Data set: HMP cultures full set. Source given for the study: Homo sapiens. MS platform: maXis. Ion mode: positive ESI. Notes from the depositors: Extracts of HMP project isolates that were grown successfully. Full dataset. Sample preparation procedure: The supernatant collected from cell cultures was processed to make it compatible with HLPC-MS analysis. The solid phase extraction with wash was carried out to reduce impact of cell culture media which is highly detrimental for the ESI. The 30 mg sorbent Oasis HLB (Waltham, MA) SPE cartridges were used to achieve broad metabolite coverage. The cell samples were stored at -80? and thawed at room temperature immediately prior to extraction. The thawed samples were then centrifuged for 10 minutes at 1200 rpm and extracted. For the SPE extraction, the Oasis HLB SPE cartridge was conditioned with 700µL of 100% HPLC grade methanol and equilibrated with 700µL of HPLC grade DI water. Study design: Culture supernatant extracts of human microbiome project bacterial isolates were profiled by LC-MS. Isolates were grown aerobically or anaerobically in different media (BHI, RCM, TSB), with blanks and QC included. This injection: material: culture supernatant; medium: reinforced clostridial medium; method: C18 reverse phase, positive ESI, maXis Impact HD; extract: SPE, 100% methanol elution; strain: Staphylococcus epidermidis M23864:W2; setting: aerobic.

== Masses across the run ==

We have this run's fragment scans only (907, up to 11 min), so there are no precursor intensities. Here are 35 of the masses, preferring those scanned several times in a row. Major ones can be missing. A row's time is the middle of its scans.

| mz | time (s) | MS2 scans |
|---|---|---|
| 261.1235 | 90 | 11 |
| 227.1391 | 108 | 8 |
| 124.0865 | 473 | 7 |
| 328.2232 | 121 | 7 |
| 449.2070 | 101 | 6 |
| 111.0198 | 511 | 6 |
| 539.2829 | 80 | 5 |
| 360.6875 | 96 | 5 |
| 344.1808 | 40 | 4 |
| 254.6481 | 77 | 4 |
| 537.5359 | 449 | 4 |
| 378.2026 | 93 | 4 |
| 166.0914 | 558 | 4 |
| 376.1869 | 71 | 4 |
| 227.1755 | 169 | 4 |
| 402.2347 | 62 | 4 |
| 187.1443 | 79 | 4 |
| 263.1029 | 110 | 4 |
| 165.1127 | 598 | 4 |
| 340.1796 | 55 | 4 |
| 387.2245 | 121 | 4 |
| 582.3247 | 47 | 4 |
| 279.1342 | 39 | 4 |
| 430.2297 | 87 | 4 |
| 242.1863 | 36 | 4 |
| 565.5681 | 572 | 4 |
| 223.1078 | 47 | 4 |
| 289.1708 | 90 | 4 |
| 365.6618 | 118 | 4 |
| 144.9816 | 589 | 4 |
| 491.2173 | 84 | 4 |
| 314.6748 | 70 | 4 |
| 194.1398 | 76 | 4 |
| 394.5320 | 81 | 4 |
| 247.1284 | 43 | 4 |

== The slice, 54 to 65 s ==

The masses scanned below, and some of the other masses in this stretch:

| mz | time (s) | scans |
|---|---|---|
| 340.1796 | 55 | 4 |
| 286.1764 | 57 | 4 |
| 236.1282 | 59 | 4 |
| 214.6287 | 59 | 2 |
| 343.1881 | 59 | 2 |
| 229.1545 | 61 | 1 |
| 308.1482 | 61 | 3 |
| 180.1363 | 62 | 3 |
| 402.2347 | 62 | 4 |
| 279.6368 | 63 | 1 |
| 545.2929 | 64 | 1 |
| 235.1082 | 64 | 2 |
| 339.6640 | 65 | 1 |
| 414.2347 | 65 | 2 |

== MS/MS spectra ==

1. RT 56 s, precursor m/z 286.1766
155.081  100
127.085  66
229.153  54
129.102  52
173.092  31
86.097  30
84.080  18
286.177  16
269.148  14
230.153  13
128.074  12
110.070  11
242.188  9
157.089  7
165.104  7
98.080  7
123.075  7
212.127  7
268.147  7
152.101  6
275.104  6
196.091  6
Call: Tentative composition C13H24N3O4+.
Assigned peaks: m/z 84.080 C5H10N+; m/z 86.097 C5H12N+; m/z 110.070 C5H8N3+; m/z 123.075 C3H11N2O3+; m/z 127.085 C6H11N2O+; m/z 155.081 C7H11N2O2+; m/z 173.092 C7H13N2O3+; m/z 212.127 C11H18NO3+; m/z 229.153 C11H21N2O3+; m/z 269.148 C13H21N2O4+; m/z 286.177 C13H24N3O4+ precursor

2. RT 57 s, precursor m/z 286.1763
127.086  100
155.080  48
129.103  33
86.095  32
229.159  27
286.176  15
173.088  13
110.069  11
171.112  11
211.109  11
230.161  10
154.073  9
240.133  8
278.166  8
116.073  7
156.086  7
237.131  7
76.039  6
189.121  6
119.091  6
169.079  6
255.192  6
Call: Likely formula C13H23N3O4 ([M+H]+, ion C13H24N3O4+).
Chance of each structure for C13H23N3O4 [M+H]+: Gly-Pro-Ile, CCC(C)C(NC(=O)C1CCCN1C(=O)CN)C(=O)O, p=0.09; Gly-Pro-Leu, CC(C)CC(NC(=O)C1CCCN1C(=O)CN)C(=O)O, p=0.06; something else, p=0.85
Assigned peaks: m/z 76.039 C2H6NO2+; m/z 86.095 C5H12N+; m/z 127.086 C6H11N2O+; m/z 155.080 C7H11N2O2+; m/z 171.112 C8H15N2O2+; m/z 211.109 C10H15N2O3+; m/z 240.133 C11H18N3O3+; m/z 286.176 C13H24N3O4+ precursor

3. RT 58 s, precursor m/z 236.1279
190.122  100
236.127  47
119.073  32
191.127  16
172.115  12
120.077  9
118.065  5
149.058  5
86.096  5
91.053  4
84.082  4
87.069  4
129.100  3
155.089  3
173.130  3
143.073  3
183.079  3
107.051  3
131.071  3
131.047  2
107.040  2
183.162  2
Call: Likely formula C13H17NO3 ([M+H]+, ion C13H18NO3+).
Chance of each structure for C13H17NO3 [M+H]+: CC(=O)C(C)NC(Cc1ccccc1)C(=O)O (in silico), p=0.19; something else, p=0.81
Assigned peaks: m/z 86.096 C5H12N+; m/z 91.053 C7H7+; m/z 118.065 C8H8N+; m/z 119.073 C8H9N+•; m/z 190.122 C12H16NO+; m/z 236.127 C13H18NO3+ precursor

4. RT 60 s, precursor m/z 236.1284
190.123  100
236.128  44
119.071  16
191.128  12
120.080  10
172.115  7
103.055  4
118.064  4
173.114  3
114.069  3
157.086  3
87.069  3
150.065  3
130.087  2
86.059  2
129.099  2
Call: Likely formula C13H17NO3 ([M+H]+, ion C13H18NO3+).
Chance of each structure for C13H17NO3 [M+H]+: CC(=O)C(C)NC(Cc1ccccc1)C(=O)O (in silico), p=0.19; something else, p=0.81
Assigned peaks: m/z 118.064 C8H8N+; m/z 119.071 C5H11O3+; m/z 190.123 C12H16NO+; m/z 236.128 C13H18NO3+ precursor

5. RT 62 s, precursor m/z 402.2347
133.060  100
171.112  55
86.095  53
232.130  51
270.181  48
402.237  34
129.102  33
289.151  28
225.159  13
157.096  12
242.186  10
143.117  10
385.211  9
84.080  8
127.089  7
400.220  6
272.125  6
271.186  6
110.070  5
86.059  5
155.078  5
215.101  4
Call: Likely formula C17H31N5O6 ([M+H]+, ion C17H32N5O6+).
Chance of each structure for C17H31N5O6 [M+H]+: CCC(C)C(N)C(=O)NCC(=O)NC(C(=O)NC(CC(N)=O)C(=O)O)C(C)C (in silico), p=0.07; CC(C)CC(N)C(=O)NCC(=O)NC(C(=O)NC(CC(N)=O)C(=O)O)C(C)C (in silico), p=0.05; something else, p=0.88
Assigned peaks: m/z 84.080 C5H10N+; m/z 86.059 C4H8NO+; m/z 86.095 C5H12N+; m/z 110.070 C5H8N3+; m/z 133.060 C4H9N2O3+; m/z 143.117 C7H15N2O+; m/z 157.096 C7H13N2O2+; m/z 171.112 C8H15N2O2+; m/z 225.159 C12H21N2O2+; m/z 242.186 C12H24N3O2+; m/z 270.181 C13H24N3O3+; m/z 289.151 C11H21N4O5+; m/z 402.237 C17H32N5O6+ precursor

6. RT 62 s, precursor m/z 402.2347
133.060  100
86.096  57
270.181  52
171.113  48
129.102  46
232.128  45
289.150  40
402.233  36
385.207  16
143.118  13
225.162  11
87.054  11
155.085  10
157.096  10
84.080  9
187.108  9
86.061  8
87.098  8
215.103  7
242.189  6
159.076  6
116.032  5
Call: Likely formula C17H31N5O6 ([M+H]+, ion C17H32N5O6+).
Chance of each structure for C17H31N5O6 [M+H]+: CCC(C)C(N)C(=O)NCC(=O)NC(C(=O)NC(CC(N)=O)C(=O)O)C(C)C (in silico), p=0.07; CC(C)CC(N)C(=O)NCC(=O)NC(C(=O)NC(CC(N)=O)C(=O)O)C(C)C (in silico), p=0.05; something else, p=0.88
Assigned peaks: m/z 84.080 C5H10N+; m/z 86.061 C4H8NO+; m/z 86.096 C5H12N+; m/z 133.060 C4H9N2O3+; m/z 143.118 C7H15N2O+; m/z 155.085 C12H11+; m/z 157.096 C7H13N2O2+; m/z 159.076 C6H11N2O3+; m/z 171.113 C8H15N2O2+; m/z 187.108 C8H15N2O3+; m/z 215.103 C9H15N2O4+; m/z 232.128 C9H18N3O4+; m/z 270.181 C13H24N3O3+; m/z 289.150 C11H21N4O5+; m/z 385.207 C17H29N4O6+; m/z 402.233 C17H32N5O6+ precursor

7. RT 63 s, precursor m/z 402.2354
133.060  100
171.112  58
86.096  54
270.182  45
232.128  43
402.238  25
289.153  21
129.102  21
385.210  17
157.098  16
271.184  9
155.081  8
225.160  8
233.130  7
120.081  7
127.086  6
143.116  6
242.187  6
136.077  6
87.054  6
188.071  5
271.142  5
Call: Likely formula C17H31N5O6 ([M+H]+, ion C17H32N5O6+). Class: Polypeptides.
Chance of each structure for C17H31N5O6 [M+H]+: CCC(C)C(N)C(=O)NCC(=O)NC(C(=O)NC(CC(N)=O)C(=O)O)C(C)C (in silico), p=0.07; CC(C)CC(N)C(=O)NCC(=O)NC(C(=O)NC(CC(N)=O)C(=O)O)C(C)C (in silico), p=0.05; something else, p=0.88
Assigned peaks: m/z 86.096 C5H12N+; m/z 127.086 C6H11N2O+; m/z 133.060 C4H9N2O3+; m/z 155.081 C7H11N2O2+; m/z 157.098 C7H13N2O2+; m/z 171.112 C8H15N2O2+; m/z 188.071 C11H10NO2+; m/z 225.160 C12H21N2O2+; m/z 232.128 C9H18N3O4+; m/z 289.153 C16H21N2O3+; m/z 385.210 C17H29N4O6+; m/z 402.238 C17H32N5O6+ precursor

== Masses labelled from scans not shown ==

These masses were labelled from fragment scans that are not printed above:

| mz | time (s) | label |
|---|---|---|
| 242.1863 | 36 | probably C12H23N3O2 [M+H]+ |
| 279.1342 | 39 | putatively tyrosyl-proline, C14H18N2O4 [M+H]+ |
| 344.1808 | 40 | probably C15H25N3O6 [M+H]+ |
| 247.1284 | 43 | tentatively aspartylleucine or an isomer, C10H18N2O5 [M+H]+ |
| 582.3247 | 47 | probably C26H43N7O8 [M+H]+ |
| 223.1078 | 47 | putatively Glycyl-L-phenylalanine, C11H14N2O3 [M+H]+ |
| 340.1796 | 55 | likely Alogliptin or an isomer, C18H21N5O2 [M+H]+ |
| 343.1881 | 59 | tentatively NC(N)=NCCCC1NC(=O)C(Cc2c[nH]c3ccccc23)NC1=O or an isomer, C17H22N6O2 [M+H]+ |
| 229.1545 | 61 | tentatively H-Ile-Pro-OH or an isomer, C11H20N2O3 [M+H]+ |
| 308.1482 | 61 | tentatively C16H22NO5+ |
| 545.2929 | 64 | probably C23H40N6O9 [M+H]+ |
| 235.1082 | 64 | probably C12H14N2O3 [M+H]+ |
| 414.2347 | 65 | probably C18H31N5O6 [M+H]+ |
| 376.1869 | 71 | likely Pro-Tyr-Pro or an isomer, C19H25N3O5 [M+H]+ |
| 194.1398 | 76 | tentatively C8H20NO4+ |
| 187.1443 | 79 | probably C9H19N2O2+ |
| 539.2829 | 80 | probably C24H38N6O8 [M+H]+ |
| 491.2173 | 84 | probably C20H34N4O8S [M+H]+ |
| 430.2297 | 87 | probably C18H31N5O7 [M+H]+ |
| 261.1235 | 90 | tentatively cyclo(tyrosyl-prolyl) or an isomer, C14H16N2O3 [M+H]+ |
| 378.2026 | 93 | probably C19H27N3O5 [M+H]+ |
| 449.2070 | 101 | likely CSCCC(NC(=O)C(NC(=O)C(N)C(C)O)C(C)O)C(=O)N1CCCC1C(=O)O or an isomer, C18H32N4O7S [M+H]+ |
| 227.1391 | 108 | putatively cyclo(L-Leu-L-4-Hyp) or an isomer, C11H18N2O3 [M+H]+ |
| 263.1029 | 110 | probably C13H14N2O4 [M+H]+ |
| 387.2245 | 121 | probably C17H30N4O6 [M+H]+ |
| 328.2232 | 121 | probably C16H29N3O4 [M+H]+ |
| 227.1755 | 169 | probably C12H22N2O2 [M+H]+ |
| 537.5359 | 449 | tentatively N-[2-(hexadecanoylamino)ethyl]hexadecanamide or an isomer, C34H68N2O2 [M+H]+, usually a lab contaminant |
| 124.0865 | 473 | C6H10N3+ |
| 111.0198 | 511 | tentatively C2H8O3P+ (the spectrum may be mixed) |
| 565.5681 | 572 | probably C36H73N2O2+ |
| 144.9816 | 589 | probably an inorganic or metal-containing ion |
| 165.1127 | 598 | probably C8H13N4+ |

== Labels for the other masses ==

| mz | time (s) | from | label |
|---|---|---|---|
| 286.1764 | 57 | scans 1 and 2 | probably C13H23N3O4 [M+H]+ |
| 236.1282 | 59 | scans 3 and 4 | probably C13H17NO3 [M+H]+ |
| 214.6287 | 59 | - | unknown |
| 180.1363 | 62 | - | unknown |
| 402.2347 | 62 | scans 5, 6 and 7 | probably C17H31N5O6 [M+H]+ |
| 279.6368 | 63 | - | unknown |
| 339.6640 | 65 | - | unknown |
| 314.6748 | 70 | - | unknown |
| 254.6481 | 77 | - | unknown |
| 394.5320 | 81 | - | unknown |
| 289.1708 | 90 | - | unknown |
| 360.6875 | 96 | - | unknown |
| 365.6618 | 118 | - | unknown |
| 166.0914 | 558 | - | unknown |